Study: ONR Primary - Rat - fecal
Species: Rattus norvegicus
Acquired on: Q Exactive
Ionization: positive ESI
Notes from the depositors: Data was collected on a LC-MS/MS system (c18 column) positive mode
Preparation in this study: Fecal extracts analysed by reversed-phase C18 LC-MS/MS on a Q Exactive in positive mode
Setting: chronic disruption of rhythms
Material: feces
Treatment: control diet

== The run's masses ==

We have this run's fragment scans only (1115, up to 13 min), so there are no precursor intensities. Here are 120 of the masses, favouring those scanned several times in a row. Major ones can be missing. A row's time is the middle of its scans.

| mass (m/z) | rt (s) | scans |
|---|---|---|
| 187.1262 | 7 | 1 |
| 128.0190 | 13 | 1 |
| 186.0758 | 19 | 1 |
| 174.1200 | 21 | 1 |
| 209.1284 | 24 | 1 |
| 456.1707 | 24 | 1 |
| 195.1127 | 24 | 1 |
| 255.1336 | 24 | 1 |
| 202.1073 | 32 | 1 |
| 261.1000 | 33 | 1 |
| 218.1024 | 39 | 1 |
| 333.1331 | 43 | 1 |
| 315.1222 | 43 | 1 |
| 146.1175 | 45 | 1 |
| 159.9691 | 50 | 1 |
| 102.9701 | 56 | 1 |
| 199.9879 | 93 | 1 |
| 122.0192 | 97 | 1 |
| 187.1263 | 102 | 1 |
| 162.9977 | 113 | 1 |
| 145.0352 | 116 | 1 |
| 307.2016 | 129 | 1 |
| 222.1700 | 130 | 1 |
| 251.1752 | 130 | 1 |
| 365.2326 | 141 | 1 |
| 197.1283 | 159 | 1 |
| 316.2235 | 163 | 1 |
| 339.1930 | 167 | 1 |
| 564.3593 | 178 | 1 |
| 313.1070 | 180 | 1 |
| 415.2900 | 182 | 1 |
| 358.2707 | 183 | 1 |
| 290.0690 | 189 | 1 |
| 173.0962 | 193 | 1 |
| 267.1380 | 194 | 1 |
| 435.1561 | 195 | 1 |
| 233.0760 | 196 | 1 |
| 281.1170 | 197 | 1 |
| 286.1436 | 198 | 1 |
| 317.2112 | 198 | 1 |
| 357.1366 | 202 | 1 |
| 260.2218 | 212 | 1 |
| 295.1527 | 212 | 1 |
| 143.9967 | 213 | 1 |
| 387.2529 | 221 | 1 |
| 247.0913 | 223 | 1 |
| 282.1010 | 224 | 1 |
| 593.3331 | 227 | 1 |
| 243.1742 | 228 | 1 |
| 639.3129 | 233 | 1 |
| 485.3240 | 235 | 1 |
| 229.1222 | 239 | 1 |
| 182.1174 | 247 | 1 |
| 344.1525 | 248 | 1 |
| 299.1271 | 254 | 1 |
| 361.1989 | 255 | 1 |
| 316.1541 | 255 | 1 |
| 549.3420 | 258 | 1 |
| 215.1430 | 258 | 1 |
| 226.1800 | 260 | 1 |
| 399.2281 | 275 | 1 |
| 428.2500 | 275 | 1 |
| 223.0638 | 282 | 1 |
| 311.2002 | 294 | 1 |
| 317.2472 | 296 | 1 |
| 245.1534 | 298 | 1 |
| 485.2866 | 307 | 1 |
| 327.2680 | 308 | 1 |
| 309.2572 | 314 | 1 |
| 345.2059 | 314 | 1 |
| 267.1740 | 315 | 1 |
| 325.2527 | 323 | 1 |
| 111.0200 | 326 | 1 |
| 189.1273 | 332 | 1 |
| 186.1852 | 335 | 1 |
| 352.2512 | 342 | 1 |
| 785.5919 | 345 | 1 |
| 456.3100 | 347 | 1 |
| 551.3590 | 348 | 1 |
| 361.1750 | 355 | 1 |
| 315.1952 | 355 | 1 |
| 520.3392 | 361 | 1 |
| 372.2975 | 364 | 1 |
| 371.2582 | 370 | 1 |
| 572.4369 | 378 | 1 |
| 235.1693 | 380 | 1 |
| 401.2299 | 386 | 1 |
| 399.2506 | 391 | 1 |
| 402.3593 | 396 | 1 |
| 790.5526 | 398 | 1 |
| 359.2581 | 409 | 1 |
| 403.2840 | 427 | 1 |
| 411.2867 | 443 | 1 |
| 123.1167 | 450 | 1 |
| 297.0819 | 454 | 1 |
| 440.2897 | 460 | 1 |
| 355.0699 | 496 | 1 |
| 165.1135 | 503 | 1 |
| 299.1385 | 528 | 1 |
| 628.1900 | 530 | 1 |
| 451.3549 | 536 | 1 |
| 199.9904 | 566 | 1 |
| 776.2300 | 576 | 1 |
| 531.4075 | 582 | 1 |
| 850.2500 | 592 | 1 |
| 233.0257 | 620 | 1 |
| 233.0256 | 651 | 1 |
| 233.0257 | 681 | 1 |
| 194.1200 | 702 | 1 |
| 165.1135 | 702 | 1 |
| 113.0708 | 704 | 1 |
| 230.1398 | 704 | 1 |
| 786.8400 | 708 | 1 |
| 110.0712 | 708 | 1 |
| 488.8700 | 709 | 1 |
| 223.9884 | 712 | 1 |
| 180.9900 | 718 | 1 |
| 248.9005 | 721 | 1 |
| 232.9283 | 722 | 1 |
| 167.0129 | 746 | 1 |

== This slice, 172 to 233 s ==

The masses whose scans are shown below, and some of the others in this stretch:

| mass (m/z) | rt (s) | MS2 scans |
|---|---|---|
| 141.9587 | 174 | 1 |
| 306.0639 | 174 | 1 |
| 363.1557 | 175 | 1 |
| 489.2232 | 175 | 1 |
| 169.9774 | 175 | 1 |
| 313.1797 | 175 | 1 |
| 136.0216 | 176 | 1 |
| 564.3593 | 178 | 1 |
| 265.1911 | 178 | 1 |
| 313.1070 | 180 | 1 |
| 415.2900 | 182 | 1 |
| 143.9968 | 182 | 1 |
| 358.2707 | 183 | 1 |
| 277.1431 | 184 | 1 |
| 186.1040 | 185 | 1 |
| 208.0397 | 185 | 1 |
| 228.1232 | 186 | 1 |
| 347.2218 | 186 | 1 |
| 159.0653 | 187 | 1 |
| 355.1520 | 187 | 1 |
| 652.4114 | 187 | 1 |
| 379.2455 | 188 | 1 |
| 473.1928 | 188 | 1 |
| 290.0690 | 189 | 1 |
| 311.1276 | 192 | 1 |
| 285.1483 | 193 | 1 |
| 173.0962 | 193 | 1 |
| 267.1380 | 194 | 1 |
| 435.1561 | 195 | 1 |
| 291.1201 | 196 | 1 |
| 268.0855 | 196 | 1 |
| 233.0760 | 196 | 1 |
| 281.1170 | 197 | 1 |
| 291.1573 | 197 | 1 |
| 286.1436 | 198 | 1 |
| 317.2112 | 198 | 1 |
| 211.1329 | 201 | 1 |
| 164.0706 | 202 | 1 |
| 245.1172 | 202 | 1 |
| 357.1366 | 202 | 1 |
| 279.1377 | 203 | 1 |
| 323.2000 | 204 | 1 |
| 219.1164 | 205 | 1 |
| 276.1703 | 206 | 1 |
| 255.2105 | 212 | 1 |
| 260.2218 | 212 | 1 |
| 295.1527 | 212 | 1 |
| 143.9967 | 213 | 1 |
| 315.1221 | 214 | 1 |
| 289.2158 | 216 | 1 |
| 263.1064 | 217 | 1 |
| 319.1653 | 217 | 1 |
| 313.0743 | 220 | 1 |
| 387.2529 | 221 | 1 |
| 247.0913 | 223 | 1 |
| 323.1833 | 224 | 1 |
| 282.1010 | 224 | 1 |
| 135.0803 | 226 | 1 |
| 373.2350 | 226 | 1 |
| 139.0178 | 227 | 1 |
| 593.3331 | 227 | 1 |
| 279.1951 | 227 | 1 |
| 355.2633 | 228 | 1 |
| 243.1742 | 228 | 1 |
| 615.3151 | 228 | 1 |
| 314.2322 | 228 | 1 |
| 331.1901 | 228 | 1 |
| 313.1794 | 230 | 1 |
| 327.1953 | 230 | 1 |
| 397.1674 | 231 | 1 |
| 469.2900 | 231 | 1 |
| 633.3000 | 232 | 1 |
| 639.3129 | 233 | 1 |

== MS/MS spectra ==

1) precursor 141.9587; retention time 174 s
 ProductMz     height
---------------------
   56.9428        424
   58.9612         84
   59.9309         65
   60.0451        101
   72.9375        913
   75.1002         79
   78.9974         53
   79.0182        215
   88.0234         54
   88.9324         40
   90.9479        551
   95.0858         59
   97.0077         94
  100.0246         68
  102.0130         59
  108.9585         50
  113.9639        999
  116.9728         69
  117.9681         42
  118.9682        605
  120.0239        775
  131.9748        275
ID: Reads as inorganic or metal-containing ion.

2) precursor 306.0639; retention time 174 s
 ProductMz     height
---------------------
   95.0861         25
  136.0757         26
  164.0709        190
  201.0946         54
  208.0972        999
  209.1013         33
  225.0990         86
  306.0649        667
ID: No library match. Tentative formulas, best first: C11H16NO7S+ 0.87. The first would be C11H15NO7S as [M+H]+. Under C11H16NO7S+: assigned ions: 208.0972 C11H14NO3+, 164.0709 C9H10NO2+.

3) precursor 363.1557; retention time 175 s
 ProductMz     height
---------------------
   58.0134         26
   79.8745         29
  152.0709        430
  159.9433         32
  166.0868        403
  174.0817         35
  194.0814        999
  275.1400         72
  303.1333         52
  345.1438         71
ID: Best ion formula, uncertain: C18H23N2O6+.
Peaks: 152.0709 = C8H10NO2+; 166.0868 = C9H12NO2+; 194.0814 = C10H12NO3+; 275.1400 = C15H19N2O3+ loss of C3H4O3; 303.1333 = C16H19N2O4+ loss of C2H4O2; 345.1438 = C18H21N2O5+ loss of H2O

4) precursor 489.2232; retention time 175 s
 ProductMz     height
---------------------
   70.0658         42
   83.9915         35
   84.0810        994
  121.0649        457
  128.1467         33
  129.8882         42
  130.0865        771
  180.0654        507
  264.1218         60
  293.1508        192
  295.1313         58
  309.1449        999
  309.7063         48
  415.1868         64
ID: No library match. Tentative formulas, best first: C25H33N2O8+ 0.71. Under C25H33N2O8+: fragment formulas: 415.1868 C22H27N2O6+, 309.1449 C15H21N2O5+, 293.1508 C15H21N2O4+, 180.0654 C9H10NO3+, 130.0865 C6H12NO2+, 121.0649 C8H9O+, 84.0810 C5H10N+, 70.0658 C4H8N+.

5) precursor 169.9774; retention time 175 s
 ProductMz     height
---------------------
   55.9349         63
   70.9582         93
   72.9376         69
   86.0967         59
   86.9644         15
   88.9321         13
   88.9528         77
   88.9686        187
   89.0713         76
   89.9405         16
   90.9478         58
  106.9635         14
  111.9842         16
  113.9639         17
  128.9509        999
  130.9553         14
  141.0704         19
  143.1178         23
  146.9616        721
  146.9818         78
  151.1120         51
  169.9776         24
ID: Reads as inorganic or metal-containing ion.

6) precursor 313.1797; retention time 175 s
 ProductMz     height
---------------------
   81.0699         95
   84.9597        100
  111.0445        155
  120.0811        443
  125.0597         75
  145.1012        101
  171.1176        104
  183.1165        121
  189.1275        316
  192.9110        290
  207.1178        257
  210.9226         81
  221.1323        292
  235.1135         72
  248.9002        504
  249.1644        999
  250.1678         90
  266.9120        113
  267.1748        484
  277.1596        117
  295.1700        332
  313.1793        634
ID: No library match. Formula: undetermined. Neutral losses: H2O to 295.1700, 2 H2O to 277.1596, CH2O2 to 267.1748, CH2O2 + H2O to 249.1644. By mass alone: 171.1176 C13H15+, 145.1012 C11H13+, 125.0597 C7H9O2+, 120.0811 C8H10N+, 111.0445 C6H7O2+, 81.0699 C6H9+. Often a marker: 120.0811 (phenylalanine immonium); isomers are possible.

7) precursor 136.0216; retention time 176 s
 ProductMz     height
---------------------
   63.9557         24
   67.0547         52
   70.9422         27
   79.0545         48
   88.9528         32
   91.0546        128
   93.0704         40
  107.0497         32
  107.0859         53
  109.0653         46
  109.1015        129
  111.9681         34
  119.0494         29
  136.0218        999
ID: Reads as inorganic or metal-containing ion. This scan alone may not settle the call.

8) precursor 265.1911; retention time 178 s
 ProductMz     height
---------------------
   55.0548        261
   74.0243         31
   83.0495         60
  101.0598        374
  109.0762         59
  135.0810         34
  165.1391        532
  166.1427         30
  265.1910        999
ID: Best ion formula, uncertain: C15H25N2O2+.
Peaks: 55.0548 = C4H7+; 74.0243 = C2H4NO2+; 83.0495 = C5H7O+; 101.0598 = C5H9O2+; 109.0762 = C6H9N2+; 135.0810 = C9H11O+; 165.1391 = C10H17N2+; 265.1910 = C15H25N2O2+ precursor

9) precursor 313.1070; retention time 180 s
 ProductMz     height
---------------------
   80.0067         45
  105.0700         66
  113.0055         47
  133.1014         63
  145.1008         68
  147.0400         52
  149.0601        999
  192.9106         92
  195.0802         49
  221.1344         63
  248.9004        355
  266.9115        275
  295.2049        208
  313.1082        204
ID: Composition C18H17O5+; not identified further. This scan alone may not settle the call.
Peaks: 105.0700 = C8H9+; 133.1014 = C10H13+; 145.1008 = C11H13+; 149.0601 = C9H9O2+; 195.0802 = C14H11O+; 313.1082 = C18H17O5+ precursor

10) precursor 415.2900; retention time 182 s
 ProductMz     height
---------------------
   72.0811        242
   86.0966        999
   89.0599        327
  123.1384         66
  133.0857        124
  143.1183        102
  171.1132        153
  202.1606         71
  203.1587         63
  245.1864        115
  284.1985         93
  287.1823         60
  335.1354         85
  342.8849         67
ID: Best ion formula, uncertain: C20H39N4O5+.
Peaks: 72.0811 = C4H10N+; 86.0966 = C5H12N+; 143.1183 = C7H15N2O+; 171.1132 = C8H15N2O2+; 245.1864 = C12H25N2O3+

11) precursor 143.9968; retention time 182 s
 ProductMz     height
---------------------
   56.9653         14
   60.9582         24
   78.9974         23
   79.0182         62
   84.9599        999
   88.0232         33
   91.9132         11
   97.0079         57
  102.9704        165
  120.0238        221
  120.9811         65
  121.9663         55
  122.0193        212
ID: Reads as inorganic or metal-containing ion. This scan alone may not settle the call.

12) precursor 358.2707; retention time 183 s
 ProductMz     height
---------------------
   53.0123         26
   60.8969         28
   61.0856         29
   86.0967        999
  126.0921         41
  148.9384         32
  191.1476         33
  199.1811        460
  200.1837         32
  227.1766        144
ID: Likely formula C18H35N3O4 ([M+H]+, ion C18H36N3O4+).
Chance of each structure for C18H35N3O4 [M+H]+: Leu-leu-leu, CC(C)CC(N)C(=O)NC(CC(C)C)C(=O)NC(CC(C)C)C(=O)O 0.15; Ile-Ile-Ile, CCC(C)C(N)C(=O)NC(C(=O)NC(C(=O)O)C(C)CC)C(C)CC 0.04; not listed 0.81
Peaks: 86.0967 = C5H12N+; 126.0921 = C7H12NO+; 199.1811 = C11H23N2O+; 227.1766 = C12H23N2O2+

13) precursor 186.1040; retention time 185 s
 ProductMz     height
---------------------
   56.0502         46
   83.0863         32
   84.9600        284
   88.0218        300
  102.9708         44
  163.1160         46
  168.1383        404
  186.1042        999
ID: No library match. Formula: undetermined. By mass alone: 56.0502 C3H6N+.

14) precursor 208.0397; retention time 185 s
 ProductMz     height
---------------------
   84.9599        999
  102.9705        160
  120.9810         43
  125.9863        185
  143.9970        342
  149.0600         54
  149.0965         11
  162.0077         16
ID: Probably not a sample metabolite as such: calcium adduct ion, CaC7H10N3O2+.

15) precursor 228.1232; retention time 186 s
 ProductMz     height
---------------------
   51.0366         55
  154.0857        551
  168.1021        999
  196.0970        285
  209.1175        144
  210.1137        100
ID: Likely formula C11H17NO4 ([M+H]+, ion C11H18NO4+).
Peaks: 154.0857 = C8H12NO2+ loss of C3H6O2; 168.1021 = C9H14NO2+ loss of C2H4O2; 196.0970 = C10H14NO3+ loss of CH4O

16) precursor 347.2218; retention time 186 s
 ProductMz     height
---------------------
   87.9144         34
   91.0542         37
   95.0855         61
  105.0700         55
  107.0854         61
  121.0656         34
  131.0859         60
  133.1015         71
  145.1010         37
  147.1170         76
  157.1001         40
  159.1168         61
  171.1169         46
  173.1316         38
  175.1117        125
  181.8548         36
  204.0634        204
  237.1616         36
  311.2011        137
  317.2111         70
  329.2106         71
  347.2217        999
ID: Likely formula C21H30O4 ([M+H]+, ion C21H31O4+).
Chance of each structure for C21H30O4 [M+H]+: CC12CCC(O)CC1=CCC1C2C(=O)CC2(C)C(C(=O)CO)CCC12 0.09; CC12CCC(O)CC1=CCC1C2CCC2(C)C3C4COC12OC3CO4 0.06; not listed 0.85
Peaks: 91.0542 = C7H7+; 95.0855 = C7H11+; 105.0700 = C8H9+; 107.0854 = C8H11+; 121.0656 = C8H9O+; 131.0859 = C10H11+; 133.1015 = C10H13+; 145.1010 = C11H13+; 147.1170 = C11H15+; 159.1168 = C12H15+; 171.1169 = C13H15+; 175.1117 = C12H15O+; 311.2011 = C21H27O2+ loss of 2 H2O; 317.2111 = C20H29O3+ loss of CH2O; 329.2106 = C21H29O3+ loss of H2O; 347.2217 = C21H31O4+ precursor

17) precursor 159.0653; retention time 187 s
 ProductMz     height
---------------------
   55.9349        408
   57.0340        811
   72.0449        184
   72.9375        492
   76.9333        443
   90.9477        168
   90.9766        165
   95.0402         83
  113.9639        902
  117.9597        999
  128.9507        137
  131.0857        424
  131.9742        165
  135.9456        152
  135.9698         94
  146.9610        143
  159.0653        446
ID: Best ion formula, uncertain: C7H11O4+. This scan alone may not settle the call. Some main peaks are unassigned, so the spectrum may be mixed.

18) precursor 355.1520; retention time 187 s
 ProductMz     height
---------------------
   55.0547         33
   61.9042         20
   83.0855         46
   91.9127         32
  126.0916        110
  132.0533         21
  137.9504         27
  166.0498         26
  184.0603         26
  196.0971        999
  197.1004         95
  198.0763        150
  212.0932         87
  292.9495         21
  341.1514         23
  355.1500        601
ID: Best ion formula, uncertain: C19H24NaO5+. Another ion of the same compound would help confirm this. Some main peaks are unassigned, so the spectrum may be mixed.

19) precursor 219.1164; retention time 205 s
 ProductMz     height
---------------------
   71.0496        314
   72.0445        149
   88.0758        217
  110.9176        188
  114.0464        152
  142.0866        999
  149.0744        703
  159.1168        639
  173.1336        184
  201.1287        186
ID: Likely formula C9H18N2O2S ([M+H]+, ion C9H19N2O2S+). This scan alone may not settle the call.
Chance of each structure for C9H18N2O2S [M+H]+: CC(C)C(=O)NCCC(=O)NCCS (in silico) 0.14; N-[3-oxo-3-(2-sulfanylethylamino)propyl]butanamide, CCCC(=O)NCCC(=O)NCCS 0.07; not listed 0.79
Peaks: 71.0496 = C4H7O+; 72.0445 = C3H6NO+; 88.0758 = C4H10NO+; 114.0464 = C9H6+•; 142.0866 = C7H12NO2+ loss of C2H7NS; 149.0744 = C5H13N2OS+ loss of C4H6O

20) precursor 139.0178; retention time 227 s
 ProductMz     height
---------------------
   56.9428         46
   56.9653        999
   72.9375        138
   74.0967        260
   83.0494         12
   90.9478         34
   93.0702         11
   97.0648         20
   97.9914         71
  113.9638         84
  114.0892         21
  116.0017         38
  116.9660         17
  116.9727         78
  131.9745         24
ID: Reads as inorganic or metal-containing ion.

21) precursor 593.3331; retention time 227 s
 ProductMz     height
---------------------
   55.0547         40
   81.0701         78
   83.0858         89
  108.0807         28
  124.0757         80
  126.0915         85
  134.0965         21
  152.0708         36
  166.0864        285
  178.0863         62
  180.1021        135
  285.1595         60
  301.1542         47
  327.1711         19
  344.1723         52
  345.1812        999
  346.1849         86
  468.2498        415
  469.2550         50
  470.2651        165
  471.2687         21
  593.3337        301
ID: [M+H]+ of C33H44N4O6; best candidate, uncertain: Urobilinogen, CCC1=C(C)C(Cc2[nH]c(Cc3[nH]c(CC4NC(=O)C(C)=C4CC)c(C)c3CCC(=O)O)c(CCC(=O)O)c2C)NC1=O. Likely class: Tetrapyrroles and derivatives.
Chance of each structure for C33H44N4O6 [M+H]+: Urobilinogen, CCC1=C(C)C(Cc2[nH]c(Cc3[nH]c(CC4NC(=O)C(C)=C4CC)c(C)c3CCC(=O)O)c(CCC(=O)O)c2C)NC1=O 0.54; not listed 0.46
Peaks: 81.0701 = C6H9+; 83.0858 = C6H11+; 124.0757 = C7H10NO+; 126.0915 = C7H12NO+; 166.0864 = C9H12NO2+; 178.0863 = C10H12NO2+; 180.1021 = C10H14NO2+; 285.1595 = C17H21N2O2+; 301.1542 = C17H21N2O3+; 345.1812 = C19H25N2O4+; 468.2498 = C26H34N3O5+; 470.2651 = C26H36N3O5+; 593.3337 = C33H45N4O6+ precursor

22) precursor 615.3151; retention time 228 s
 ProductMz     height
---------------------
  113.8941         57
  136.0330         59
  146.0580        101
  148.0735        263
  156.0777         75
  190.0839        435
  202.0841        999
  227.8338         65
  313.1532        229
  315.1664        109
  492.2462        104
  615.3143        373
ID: Appears at about the same time as scan 21, and the two masses fit one molecule, C33H44N4O6, as [M+H]+ there and [M+Na]+ here. [M+Na]+ of C33H44N4O6; best candidate, uncertain: Urobilinogen, CCC1=C(C)C(Cc2[nH]c(Cc3[nH]c(CC4NC(=O)C(C)=C4CC)c(C)c3CCC(=O)O)c(CCC(=O)O)c2C)NC1=O. Likely class: Tetrapyrroles and derivatives.
Chance of each structure for C33H44N4O6 [M+Na]+: Urobilinogen, CCC1=C(C)C(Cc2[nH]c(Cc3[nH]c(CC4NC(=O)C(C)=C4CC)c(C)c3CCC(=O)O)c(CCC(=O)O)c2C)NC1=O 0.66; CCC1=C(C)C(Cc2[nH]c(Cc3[nH]c(CC4NC(=O)C(CC)=C4C)c(C)c3CCC(=O)O)c(CCC(=O)O)c2C)NC1=O 0.08; not listed 0.26
Peaks: 146.0580 = C7H9NNaO+; 148.0735 = C7H11NNaO+; 190.0839 = C9H13NNaO2+; 202.0841 = C10H13NNaO2+; 313.1532 = C16H22N2NaO3+; 315.1664 = C13H23N4O5+; 492.2462 = C26H35N3NaO5+; 615.3143 = C33H44N4NaO6+ precursor

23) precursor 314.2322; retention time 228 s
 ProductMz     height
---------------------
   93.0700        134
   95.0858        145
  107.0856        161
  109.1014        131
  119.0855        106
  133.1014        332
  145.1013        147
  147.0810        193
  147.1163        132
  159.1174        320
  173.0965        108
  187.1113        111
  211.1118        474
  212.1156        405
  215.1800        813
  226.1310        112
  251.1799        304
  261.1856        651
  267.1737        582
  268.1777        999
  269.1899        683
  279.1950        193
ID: Composition C17H32NO4+; not identified further. This scan alone may not settle the call. Some main peaks are unassigned, so the spectrum may be mixed.

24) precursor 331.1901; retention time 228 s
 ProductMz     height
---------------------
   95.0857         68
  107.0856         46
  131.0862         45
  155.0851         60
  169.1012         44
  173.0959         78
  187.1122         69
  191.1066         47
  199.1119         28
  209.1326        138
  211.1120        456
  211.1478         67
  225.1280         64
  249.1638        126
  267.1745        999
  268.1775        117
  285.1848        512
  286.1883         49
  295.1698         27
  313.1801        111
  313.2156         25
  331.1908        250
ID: Tentatively 15-Hydroxy-7-oxodehydroabietic acid, CC(C)(O)c1ccc2c(c1)C(=O)CC1C(C)(C(=O)O)CCCC21C or a related isomer (C20H26O4, [M+H]+).
Chance of each structure for C20H26O4 [M+H]+: 15-Hydroxy-7-oxodehydroabietic acid, CC(C)(O)c1ccc2c(c1)C(=O)CC1C(C)(C(=O)O)CCCC21C 0.24; C=C(CO)c1ccc2c(c1)C(O)CC1C(C)(C(=O)O)CCCC21C 0.12; not listed 0.64
Peaks: 95.0857 = C7H11+; 107.0856 = C8H11+; 131.0862 = C10H11+; 155.0851 = C12H11+; 169.1012 = C13H13+; 173.0959 = C12H13O+; 187.1122 = C13H15O+; 191.1066 = C12H15O2+; 209.1326 = C16H17+; 211.1120 = C15H15O+; 211.1478 = C16H19+; 225.1280 = C16H17O+; 249.1638 = C19H21+; 267.1745 = C19H23O+ loss of CH2O2 + H2O; 285.1848 = C19H25O2+ loss of CH2O2; 313.1801 = C20H25O3+ loss of H2O; 331.1908 = C20H27O4+ precursor

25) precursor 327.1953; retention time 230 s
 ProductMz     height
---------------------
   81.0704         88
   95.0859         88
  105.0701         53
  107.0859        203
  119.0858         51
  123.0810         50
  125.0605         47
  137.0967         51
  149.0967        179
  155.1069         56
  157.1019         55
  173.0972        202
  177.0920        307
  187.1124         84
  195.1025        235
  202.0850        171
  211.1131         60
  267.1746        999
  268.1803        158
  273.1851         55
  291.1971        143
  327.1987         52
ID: Likely Acitretin, COc1cc(C)c(C=CC(C)=CC=CC(C)=CC(=O)O)c(C)c1C or a close isomer (C21H26O3, [M+H]+).
Chance of each structure for C21H26O3 [M+H]+: Acitretin, COc1cc(C)c(C=CC(C)=CC=CC(C)=CC(=O)O)c(C)c1C 0.48; COC(=O)C1(C)CCCC2(C)C1=CC(=O)c1cc(C(C)C)ccc12 0.20; COc1cc(C=CC(C)=CC=CC(C)=CC(=O)O)c(C)c(C)c1C 0.03; not listed 0.29
Peaks: 81.0704 = C6H9+; 95.0859 = C7H11+; 105.0701 = C8H9+; 107.0859 = C8H11+; 119.0858 = C9H11+; 123.0810 = C8H11O+; 125.0605 = C7H9O2+; 137.0967 = C9H13O+; 149.0967 = C10H13O+; 155.1069 = C9H15O2+; 157.1019 = C12H13+; 173.0972 = C12H13O+; 177.0920 = C11H13O2+; 187.1124 = C13H15O+; 195.1025 = C11H15O3+; 267.1746 = C19H23O+ loss of C2H4O2; 273.1851 = C18H25O2+ loss of C3H2O; 327.1987 = C21H27O3+ precursor

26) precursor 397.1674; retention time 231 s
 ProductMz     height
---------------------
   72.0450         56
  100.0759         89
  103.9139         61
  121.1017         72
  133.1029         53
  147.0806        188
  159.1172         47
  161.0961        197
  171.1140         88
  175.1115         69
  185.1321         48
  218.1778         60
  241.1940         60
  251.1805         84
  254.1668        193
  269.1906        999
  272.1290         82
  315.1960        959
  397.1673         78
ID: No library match. Formula: undetermined. By mass alone: 121.1017 C9H13+, 100.0759 C5H10NO+, 72.0450 C3H6NO+.

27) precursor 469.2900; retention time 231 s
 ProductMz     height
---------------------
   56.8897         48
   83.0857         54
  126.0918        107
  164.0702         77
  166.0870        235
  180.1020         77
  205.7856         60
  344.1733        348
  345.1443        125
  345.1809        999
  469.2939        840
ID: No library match. Formula: undetermined. By mass alone: 166.0870 C9H12NO2+, 126.0918 C7H12NO+, 83.0857 C6H11+.

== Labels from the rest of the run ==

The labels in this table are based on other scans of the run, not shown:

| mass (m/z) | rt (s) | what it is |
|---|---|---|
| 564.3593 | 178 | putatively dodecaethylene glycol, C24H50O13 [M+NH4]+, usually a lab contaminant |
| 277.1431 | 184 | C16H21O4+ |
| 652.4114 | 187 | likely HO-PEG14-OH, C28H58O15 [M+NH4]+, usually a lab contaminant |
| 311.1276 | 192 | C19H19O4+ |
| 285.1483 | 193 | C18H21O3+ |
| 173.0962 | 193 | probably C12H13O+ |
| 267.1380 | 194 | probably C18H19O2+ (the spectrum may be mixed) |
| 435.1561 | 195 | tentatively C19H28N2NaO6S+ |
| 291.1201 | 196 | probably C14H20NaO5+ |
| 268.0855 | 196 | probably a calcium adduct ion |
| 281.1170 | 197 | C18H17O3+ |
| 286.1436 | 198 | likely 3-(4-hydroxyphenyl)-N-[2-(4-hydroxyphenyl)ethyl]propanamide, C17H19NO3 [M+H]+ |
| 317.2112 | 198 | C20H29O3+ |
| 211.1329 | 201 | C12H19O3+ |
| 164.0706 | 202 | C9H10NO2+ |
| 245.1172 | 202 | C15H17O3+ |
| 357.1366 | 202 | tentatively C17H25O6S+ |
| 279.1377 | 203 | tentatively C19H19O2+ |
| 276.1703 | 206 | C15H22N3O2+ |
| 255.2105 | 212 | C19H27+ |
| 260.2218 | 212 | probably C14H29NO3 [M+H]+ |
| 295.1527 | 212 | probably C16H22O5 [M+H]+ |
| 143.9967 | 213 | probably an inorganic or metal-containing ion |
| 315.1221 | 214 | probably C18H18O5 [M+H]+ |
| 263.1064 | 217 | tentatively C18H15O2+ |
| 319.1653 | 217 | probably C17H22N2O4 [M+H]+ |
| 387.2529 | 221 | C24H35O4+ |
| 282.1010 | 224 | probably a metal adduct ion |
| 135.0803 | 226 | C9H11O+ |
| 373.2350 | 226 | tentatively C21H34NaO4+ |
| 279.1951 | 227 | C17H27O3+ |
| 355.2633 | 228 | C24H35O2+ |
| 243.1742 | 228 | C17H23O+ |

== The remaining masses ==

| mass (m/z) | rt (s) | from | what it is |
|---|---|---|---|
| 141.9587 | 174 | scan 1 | probably an inorganic or metal-containing ion |
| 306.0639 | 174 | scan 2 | unknown |
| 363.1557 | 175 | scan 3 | tentatively C18H23N2O6+ |
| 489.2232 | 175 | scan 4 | unknown |
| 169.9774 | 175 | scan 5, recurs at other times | probably an inorganic or metal-containing ion (perhaps background, or a peak's tail) |
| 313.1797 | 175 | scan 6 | unknown |
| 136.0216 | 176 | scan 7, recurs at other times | probably an inorganic or metal-containing ion (perhaps background, or a peak's tail) |
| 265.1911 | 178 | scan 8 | tentatively C15H25N2O2+ |
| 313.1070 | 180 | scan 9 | probably C18H17O5+ |
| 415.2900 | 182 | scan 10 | tentatively C20H39N4O5+ |
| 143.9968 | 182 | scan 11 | probably an inorganic or metal-containing ion |
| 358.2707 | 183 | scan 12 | probably C18H35N3O4 [M+H]+ |
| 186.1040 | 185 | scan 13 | unknown |
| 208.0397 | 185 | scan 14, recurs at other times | probably a calcium adduct ion (perhaps background, or a peak's tail) |
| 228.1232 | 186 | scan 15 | probably C11H17NO4 [M+H]+ |
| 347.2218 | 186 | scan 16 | probably C21H30O4 [M+H]+ |
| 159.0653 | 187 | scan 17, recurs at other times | tentatively C7H11O4+ (the spectrum may be mixed) (perhaps background, or a peak's tail) |
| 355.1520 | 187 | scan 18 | tentatively C19H24NaO5+ (the spectrum may be mixed) |
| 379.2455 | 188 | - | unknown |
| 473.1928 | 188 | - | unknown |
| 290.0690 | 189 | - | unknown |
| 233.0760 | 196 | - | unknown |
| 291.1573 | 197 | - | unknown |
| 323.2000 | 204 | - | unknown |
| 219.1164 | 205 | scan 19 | probably C9H18N2O2S [M+H]+ |
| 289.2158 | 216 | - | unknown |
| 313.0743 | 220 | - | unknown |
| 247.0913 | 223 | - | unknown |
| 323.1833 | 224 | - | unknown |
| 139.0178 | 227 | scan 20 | probably an inorganic or metal-containing ion |
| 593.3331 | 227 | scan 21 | tentatively Urobilinogen, C33H44N4O6 [M+H]+ |
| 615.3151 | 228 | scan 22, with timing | probably [M+Na]+ of the molecule that gives 593.3331 (tentatively Urobilinogen) |
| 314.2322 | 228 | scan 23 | probably C17H32NO4+ (the spectrum may be mixed) |
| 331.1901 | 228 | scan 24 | tentatively 15-Hydroxy-7-oxodehydroabietic acid or an isomer, C20H26O4 [M+H]+ |
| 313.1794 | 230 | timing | probably [M+H-H2O]+ of the molecule that gives 331.1901 (tentatively 15-Hydroxy-7-oxodehydroabietic acid or an isomer) |
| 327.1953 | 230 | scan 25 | likely Acitretin or an isomer, C21H26O3 [M+H]+ |
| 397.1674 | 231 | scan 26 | unknown |
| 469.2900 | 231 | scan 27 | unknown |
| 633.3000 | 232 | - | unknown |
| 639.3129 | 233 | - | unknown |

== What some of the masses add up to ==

- At 227 s, 2 masses probably come from one molecule, tentatively Urobilinogen (C33H44N4O6): 593.3331 [M+H]+ and 615.3151 [M+Na]+.
- At 228 s, 2 masses probably come from one molecule, tentatively 15-Hydroxy-7-oxodehydroabietic acid or an isomer (C20H26O4): 331.1901 [M+H]+ and 313.1794 [M+H-H2O]+.